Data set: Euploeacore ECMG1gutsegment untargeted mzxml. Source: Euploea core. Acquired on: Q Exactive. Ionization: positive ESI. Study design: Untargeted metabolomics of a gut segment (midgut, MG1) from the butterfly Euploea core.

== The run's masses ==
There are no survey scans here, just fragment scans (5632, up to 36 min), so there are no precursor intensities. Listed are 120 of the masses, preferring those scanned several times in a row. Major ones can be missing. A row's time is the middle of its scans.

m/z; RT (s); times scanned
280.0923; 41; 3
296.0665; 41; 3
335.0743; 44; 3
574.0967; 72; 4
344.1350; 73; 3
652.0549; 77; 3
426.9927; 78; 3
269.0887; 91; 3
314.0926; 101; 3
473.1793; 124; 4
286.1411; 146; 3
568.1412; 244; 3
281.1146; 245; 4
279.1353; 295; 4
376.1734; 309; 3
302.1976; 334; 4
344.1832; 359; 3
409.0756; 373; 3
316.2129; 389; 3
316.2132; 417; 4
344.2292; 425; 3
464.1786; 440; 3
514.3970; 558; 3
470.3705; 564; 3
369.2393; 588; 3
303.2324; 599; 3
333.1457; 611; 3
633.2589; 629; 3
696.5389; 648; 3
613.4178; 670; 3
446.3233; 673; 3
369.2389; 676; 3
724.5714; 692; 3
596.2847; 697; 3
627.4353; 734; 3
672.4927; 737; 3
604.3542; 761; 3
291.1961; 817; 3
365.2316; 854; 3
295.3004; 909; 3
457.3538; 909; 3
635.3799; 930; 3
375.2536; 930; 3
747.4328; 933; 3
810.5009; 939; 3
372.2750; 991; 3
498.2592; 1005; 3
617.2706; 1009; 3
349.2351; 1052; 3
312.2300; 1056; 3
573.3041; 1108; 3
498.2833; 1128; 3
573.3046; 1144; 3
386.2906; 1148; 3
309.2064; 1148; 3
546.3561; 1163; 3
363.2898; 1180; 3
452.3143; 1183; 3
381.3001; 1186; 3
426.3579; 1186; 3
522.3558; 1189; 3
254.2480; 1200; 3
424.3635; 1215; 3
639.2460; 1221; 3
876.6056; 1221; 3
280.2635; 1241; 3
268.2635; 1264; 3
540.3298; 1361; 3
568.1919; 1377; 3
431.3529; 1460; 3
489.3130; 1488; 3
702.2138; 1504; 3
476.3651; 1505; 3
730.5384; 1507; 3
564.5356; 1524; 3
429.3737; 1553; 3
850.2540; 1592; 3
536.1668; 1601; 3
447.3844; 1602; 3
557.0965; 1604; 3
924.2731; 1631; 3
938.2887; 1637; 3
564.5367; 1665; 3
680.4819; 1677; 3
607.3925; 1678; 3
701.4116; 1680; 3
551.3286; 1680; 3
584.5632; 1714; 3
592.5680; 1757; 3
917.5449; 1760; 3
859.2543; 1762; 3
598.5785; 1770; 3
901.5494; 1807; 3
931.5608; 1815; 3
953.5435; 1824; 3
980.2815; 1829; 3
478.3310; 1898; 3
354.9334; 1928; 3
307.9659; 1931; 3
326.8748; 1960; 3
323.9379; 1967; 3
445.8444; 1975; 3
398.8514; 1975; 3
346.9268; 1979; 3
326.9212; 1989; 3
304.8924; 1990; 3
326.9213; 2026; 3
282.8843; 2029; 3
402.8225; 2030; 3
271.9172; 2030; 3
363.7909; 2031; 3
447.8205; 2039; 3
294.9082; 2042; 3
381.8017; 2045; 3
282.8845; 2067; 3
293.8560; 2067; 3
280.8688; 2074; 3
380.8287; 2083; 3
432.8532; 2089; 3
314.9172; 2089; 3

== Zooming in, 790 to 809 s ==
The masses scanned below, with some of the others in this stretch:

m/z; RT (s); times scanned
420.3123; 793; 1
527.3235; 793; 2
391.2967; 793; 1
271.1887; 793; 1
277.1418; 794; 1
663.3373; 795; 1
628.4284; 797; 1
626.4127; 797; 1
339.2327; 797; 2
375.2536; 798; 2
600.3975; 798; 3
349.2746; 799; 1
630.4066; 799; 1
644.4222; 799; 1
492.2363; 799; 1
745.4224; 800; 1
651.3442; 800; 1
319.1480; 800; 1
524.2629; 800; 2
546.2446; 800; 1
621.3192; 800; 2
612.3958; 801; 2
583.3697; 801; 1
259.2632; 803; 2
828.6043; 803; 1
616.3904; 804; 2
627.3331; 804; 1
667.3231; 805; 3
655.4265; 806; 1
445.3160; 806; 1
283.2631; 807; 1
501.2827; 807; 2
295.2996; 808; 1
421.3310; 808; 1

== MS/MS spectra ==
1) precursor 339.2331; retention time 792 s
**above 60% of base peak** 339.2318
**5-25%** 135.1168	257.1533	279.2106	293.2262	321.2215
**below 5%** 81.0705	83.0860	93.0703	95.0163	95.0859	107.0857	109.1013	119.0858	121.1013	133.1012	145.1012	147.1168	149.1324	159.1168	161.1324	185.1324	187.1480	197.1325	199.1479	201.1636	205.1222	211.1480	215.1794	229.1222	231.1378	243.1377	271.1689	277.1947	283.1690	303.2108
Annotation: Composition C23H31O2+; not identified further. Estimated probability 0.98.
Fragment ions: 81.0705 C6H9+; 83.0860 C6H11+; 93.0703 C7H9+; 95.0859 C7H11+; 107.0857 C8H11+; 109.1013 C8H13+; 119.0858 C9H11+; 121.1013 C9H13+; 133.1012 C10H13+; 135.1168 C10H15+; 145.1012 C11H13+ (C12H18O2 lost); 147.1168 C11H15+ (C12H16O2 lost); 149.1324 C11H17+ (C12H14O2 lost); 159.1168 C12H15+ (C11H16O2 lost); 161.1324 C12H17+ (C11H14O2 lost); 185.1324 C14H17+ (C9H14O2 lost); 187.1480 C14H19+ (C9H12O2 lost); 197.1325 C15H17+ (C8H14O2 lost); 199.1479 C15H19+ (C8H12O2 lost); 201.1636 C15H21+ (C8H10O2 lost); 205.1222 C13H17O2+ (C10H14 lost); 211.1480 C16H19+ (C7H12O2 lost); 215.1794 C16H23+ (C7H8O2 lost); 229.1222 C15H17O2+ (C8H14 lost); 231.1378 C15H19O2+ (C8H12 lost); 243.1377 C16H19O2+ (C7H12 lost); 257.1533 C17H21O2+ (C6H10 lost); 271.1689 C18H23O2+ (C5H8 lost); 277.1947 C21H25+ (C2H6O2 lost); 279.2106 C21H27+ (C2H4O2 lost); 283.1690 C19H23O2+ (C4H8 lost); 293.2262 C22H29+ (CH2O2 lost); 303.2108 C23H27+ (2 H2O lost); 321.2215 C23H29O+ (H2O lost); 339.2318 C23H31O2+ (precursor)

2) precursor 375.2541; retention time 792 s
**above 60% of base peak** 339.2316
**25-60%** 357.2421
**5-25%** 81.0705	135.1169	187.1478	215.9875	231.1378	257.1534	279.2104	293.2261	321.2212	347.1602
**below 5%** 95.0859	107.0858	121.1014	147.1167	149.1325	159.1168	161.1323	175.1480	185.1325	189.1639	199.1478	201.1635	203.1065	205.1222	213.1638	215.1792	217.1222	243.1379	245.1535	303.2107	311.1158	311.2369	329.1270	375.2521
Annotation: [M+H]+ of C23H34O4. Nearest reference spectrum Digitoxigenin, CC12CCC(O)CC1CCC1C2CCC2(C)C(C3=CC(=O)OC3)CCC12O; the fit is partial, so an isomer is as likely.
Fragment ions: 107.0858 C8H11+; 121.1014 C9H13+; 135.1169 C10H15+; 205.1222 C13H17O2+ (C10H18O2 lost); 231.1378 C15H19O2+ (C8H16O2 lost); 245.1535 C16H21O2+ (C7H14O2 lost); 257.1534 C17H21O2+ (C6H14O2 lost); 279.2104 C21H27+; 293.2261 C22H29+; 321.2212 C23H29O+ (3 H2O lost); 339.2316 C23H31O2+ (2 H2O lost); 357.2421 C23H33O3+ (H2O lost); 375.2521 C23H35O4+ (precursor)

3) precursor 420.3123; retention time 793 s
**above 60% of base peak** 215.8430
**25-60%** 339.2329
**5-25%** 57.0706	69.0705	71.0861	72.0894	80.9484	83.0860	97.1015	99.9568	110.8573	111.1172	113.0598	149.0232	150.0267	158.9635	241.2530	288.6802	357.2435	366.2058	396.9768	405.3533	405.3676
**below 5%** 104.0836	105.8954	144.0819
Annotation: Tentative composition C25H42NO4+. Some main peaks are unassigned, so the spectrum may be mixed.

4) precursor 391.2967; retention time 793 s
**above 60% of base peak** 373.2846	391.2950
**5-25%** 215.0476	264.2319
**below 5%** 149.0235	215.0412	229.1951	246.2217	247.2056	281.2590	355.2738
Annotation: Formula C23H38N2O3 ([M+H]+), rings plus double bonds: 6. No structure assigned.
Fragment ions: 264.2319 C17H30NO+ (C6H9NO2 lost); 373.2846 C23H37N2O2+ (H2O lost); 391.2950 C23H39N2O3+ (precursor)

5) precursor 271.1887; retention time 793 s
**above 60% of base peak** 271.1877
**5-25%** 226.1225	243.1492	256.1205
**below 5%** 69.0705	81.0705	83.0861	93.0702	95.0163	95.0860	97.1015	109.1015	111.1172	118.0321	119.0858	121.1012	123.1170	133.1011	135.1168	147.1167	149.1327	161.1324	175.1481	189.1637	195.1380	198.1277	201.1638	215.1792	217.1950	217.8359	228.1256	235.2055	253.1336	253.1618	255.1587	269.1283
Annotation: Fragments with one fitting formula: 149.1327 C11H17+, 135.1168 C10H15+, 123.1170 C9H15+, 121.1012 C9H13+, 69.0705 C5H9+.

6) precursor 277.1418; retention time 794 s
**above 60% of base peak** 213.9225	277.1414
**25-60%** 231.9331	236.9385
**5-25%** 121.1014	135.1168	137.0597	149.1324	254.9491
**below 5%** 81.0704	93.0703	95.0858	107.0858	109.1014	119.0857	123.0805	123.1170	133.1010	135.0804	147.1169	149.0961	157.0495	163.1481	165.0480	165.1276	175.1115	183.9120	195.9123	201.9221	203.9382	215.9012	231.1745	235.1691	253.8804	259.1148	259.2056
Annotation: Tentative composition C14H22NaO4+. The call may need more than this one scan.

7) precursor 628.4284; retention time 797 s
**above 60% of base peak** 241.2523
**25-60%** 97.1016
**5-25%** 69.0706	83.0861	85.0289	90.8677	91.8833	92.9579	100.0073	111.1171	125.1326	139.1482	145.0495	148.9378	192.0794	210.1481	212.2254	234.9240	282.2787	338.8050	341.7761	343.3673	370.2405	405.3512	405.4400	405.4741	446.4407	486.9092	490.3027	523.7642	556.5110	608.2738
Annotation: Fragments with one fitting formula: 139.1482 C10H19+, 125.1326 C9H17+, 111.1171 C8H15+, 97.1016 C7H13+, 85.0289 C4H5O2+, 83.0861 C6H11+, 69.0706 C5H9+.

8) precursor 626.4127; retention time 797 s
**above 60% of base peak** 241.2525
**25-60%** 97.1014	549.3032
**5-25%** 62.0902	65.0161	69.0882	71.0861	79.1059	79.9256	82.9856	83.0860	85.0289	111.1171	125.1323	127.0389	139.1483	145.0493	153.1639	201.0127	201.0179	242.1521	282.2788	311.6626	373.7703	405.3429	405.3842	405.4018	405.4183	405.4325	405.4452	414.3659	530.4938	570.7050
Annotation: Tentative composition C30H60NO12+. Estimated probability 0.57.
Fragment ions: 71.0861 C5H11+; 83.0860 C6H11+; 85.0289 C4H5O2+; 97.1014 C7H13+; 111.1171 C8H15+; 125.1323 C9H17+; 127.0389 C6H7O3+; 139.1483 C10H19+; 145.0493 C6H9O4+; 153.1639 C11H21+; 241.2525 C16H33O+; 282.2788 C18H36NO+
Chance of each structure for C30H56O12 [M+NH4]+: 0.09 CCCCCCCCCCCCCCCCCC(=O)OCC1(OC2OC(CO)C(O)C(O)C2O)OC(CO)C(O)C1O; 0.08 CCCCCCCCCCCCCCCCCC(=O)OCC1OC(OC2(CO)OC(CO)C(O)C2O)C(O)C(O)C1O; 0.08 CCCCCCCCCCCCCCCCCC(=O)OC1C(OC2(CO)OC(CO)C(O)C2O)OC(CO)C(O)C1O; 0.04 CCCCCCCCCCCCCCCCCC(=O)OCC1OC(OC2C(CO)OC(O)C(O)C2O)C(O)C(O)C1O; 0.04 CCCCCCCCCCCCCCCCCC(=O)OC1OC(CO)C(OC2OC(CO)C(O)C(O)C2O)C(O)C1O; 0.67 something else

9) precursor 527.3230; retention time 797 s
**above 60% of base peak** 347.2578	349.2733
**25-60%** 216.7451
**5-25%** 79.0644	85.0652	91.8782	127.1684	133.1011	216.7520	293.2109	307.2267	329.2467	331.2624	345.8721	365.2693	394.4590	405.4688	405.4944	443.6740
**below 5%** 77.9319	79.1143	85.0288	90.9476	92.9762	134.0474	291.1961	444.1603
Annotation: Tentative composition C28H47O9+. Estimated probability 0.59.
Fragment ions: 85.0288 C4H5O2+; 85.0652 C5H9O+; 133.1011 C10H13+; 291.1961 C18H27O3+; 293.2109 C18H29O3+; 307.2267 C19H31O3+; 329.2467 C22H33O2+ (C6H14O7 lost); 331.2624 C22H35O2+ (C6H12O7 lost); 347.2578 C22H35O3+ (C6H12O6 lost); 349.2733 C22H37O3+ (C6H10O6 lost); 365.2693 C22H37O4+ (C6H10O5 lost)

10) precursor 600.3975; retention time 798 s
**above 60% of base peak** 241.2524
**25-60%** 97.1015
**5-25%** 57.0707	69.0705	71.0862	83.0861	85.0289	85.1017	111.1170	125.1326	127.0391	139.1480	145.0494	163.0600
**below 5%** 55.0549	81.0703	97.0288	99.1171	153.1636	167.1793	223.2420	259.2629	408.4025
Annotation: Candidate ion formulas, none certain: C28H58NO12+, score 0.21. Fragments with one fitting formula: 139.1480 C10H19+, 125.1326 C9H17+, 111.1170 C8H15+, 97.1015 C7H13+, 85.1017 C6H13+, 85.0289 C4H5O2+, 83.0861 C6H11+, 71.0862 C5H11+, 69.0705 C5H9+, 57.0707 C4H9+.

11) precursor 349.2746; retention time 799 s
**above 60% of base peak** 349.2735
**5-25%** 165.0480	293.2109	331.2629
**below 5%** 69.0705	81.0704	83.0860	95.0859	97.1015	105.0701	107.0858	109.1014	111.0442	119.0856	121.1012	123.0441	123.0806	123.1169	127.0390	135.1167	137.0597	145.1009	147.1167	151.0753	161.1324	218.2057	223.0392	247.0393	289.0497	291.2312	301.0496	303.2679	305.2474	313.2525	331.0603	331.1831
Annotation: Composition C22H37O3+; not identified further. Estimated probability 0.98.
Fragment ions: 69.0705 C5H9+; 81.0704 C6H9+; 83.0860 C6H11+; 95.0859 C7H11+; 97.1015 C7H13+; 105.0701 C8H9+; 107.0858 C8H11+; 109.1014 C8H13+; 111.0442 C6H7O2+; 119.0856 C9H11+; 121.1012 C9H13+; 123.0441 C7H7O2+; 123.0806 C8H11O+; 123.1169 C9H15+; 127.0390 C6H7O3+; 135.1167 C10H15+; 137.0597 C8H9O2+; 145.1009 C11H13+; 147.1167 C11H15+; 151.0753 C9H11O2+ (C13H26O lost); 161.1324 C12H17+ (C10H20O3 lost); 291.2312 C19H31O2+ (C3H6O lost); 293.2109 C18H29O3+ (C4H8 lost); 303.2679 C21H35O+ (CH2O2 lost); 305.2474 C20H33O2+ (C2H4O lost); 313.2525 C22H33O+ (2 H2O lost); 331.2629 C22H35O2+ (H2O lost); 349.2735 C22H37O3+ (precursor)

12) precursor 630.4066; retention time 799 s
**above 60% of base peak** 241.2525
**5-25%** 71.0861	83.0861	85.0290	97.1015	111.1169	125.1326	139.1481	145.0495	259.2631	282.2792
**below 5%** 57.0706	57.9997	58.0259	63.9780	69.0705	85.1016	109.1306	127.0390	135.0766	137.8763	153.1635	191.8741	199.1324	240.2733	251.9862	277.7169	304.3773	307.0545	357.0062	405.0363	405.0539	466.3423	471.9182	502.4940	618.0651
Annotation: Tentative composition C29H60NO13+. Another ion of the same compound would help confirm this. Estimated probability 0.80.
Fragment ions: 71.0861 C5H11+; 83.0861 C6H11+; 85.0290 C4H5O2+; 97.1015 C7H13+; 111.1169 C8H15+; 125.1326 C9H17+; 139.1481 C10H19+; 145.0495 C6H9O4+; 153.1635 C11H21+; 241.2525 C16H33O+; 259.2631 C16H35O2+; 282.2792 C18H36NO+

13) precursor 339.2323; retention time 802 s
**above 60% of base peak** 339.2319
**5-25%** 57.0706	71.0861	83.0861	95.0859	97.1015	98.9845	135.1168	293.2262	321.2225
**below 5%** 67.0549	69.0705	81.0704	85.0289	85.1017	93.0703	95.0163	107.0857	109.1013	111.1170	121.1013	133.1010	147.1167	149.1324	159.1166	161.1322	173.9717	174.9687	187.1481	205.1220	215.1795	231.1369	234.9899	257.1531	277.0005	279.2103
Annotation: Appears at about the same time as scan 2, and the two masses fit one molecule, C23H34O4, as [M+H]+ there and [M+H-2H2O]+ here. That would make the ion C23H31O2+.
Fragment ions: 57.0706 C4H9+; 67.0549 C5H7+; 69.0705 C5H9+; 71.0861 C5H11+; 81.0704 C6H9+; 83.0861 C6H11+; 85.0289 C4H5O2+; 85.1017 C6H13+; 93.0703 C7H9+; 95.0859 C7H11+; 97.1015 C7H13+; 107.0857 C8H11+; 109.1013 C8H13+; 111.1170 C8H15+; 121.1013 C9H13+; 133.1010 C10H13+; 135.1168 C10H15+; 147.1167 C11H15+ (C12H16O2 lost); 149.1324 C11H17+ (C12H14O2 lost); 159.1166 C12H15+ (C11H16O2 lost); 161.1322 C12H17+ (C11H14O2 lost); 187.1481 C14H19+ (C9H12O2 lost); 205.1220 C13H17O2+ (C10H14 lost); 215.1795 C16H23+ (C7H8O2 lost); 257.1531 C17H21O2+ (C6H10 lost); 279.2103 C21H27+ (C2H4O2 lost); 293.2262 C22H29+ (CH2O2 lost); 321.2225 C23H29O+ (H2O lost); 339.2319 C23H31O2+ (precursor)
Chance of each structure: 0.08 CC12CCC(O)CC1CCC1=C2CCC2(C)C(C3=CC(=O)OC3)CCC12 as [M+H-H2O]+; 0.04 Digitoxigenin, CC12CCC(O)CC1CCC1C2CCC2(C)C(C3=CC(=O)OC3)CCC12O as [M+H-2H2O]+; 0.88 something else

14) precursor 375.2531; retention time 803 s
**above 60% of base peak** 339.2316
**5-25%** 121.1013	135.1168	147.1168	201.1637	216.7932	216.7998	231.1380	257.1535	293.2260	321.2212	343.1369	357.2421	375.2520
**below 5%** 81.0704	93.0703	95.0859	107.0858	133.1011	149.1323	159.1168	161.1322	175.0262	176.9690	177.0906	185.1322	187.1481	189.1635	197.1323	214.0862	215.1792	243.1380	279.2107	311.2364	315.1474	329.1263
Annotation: C23H34O4, [M+H]+: Digitoxigenin or an isomer (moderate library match). OC1CCC2(C)C(CCC3C2CCC2(C)C(C4=CC(=O)OC4)CCC32O)C1. (Lipids and lipid-like molecules > Steroids and steroid derivatives).
Fragment ions: 107.0858 C8H11+; 121.1013 C9H13+; 135.1168 C10H15+; 231.1380 C15H19O2+ (C8H16O2 lost); 257.1535 C17H21O2+ (C6H14O2 lost); 279.2107 C21H27+; 293.2260 C22H29+; 321.2212 C23H29O+ (3 H2O lost); 339.2316 C23H31O2+ (2 H2O lost); 357.2421 C23H33O3+ (H2O lost); 375.2520 C23H35O4+ (precursor)

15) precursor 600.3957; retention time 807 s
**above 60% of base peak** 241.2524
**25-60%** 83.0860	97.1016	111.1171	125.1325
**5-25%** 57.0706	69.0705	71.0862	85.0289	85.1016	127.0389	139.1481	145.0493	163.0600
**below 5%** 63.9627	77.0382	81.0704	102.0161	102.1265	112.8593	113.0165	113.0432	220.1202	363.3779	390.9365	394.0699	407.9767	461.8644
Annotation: Candidate ion formulas, none certain: C28H58NO12+, score 0.68. If right, neutral C28H54O12, [M+NH4]+. Assuming C28H58NO12+: peaks explained: 241.2524 C16H33O+, 163.0600 C6H11O5+, 145.0493 C6H9O4+, 139.1481 C10H19+, 127.0389 C6H7O3+, 125.1325 C9H17+, 111.1171 C8H15+, 97.1016 C7H13+, 85.1016 C6H13+, 85.0289 C4H5O2+, 83.0860 C6H11+, 71.0862 C5H11+, 69.0705 C5H9+, 57.0706 C4H9+.

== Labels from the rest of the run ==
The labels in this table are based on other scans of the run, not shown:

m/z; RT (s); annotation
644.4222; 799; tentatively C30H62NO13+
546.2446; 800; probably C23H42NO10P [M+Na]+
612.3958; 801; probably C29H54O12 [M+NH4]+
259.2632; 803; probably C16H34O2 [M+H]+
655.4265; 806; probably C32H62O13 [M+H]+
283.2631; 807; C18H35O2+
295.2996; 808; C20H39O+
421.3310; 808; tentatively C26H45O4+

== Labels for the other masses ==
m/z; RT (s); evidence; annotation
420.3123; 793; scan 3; tentatively C25H42NO4+ (the spectrum may be mixed)
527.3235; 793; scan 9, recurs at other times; tentatively C28H47O9+ (perhaps background, or a peak's tail)
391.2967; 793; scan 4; probably C23H38N2O3 [M+H]+
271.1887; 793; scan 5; unknown
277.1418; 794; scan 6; tentatively C14H22NaO4+
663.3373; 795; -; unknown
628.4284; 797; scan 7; unknown
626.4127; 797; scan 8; tentatively C30H60NO12+
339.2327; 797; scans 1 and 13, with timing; probably [M+H-2H2O]+ of the molecule that gives 375.2536 (tentatively Digitoxigenin or an isomer)
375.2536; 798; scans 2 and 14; tentatively Digitoxigenin or an isomer, C23H34O4 [M+H]+
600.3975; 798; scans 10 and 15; unknown
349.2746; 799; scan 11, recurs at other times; C22H37O3+ (perhaps background, or a peak's tail)
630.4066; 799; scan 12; tentatively C29H60NO13+
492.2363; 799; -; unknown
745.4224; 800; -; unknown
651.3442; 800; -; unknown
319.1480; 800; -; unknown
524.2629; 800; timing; probably [M+H]+ of the molecule that gives 546.2446 (C23H42NO10P)
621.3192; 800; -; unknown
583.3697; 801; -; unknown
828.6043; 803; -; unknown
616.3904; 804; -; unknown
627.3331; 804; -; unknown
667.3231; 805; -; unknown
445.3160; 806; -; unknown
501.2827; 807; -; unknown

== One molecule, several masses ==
- At 798 s, 2 masses probably come from one molecule, tentatively Digitoxigenin or an isomer (C23H34O4): 375.2536 [M+H]+ and 339.2327 [M+H-2H2O]+.
- At 800 s, 2 masses probably come from one molecule, C23H42NO10P: 546.2446 [M+Na]+ and 524.2629 [M+H]+.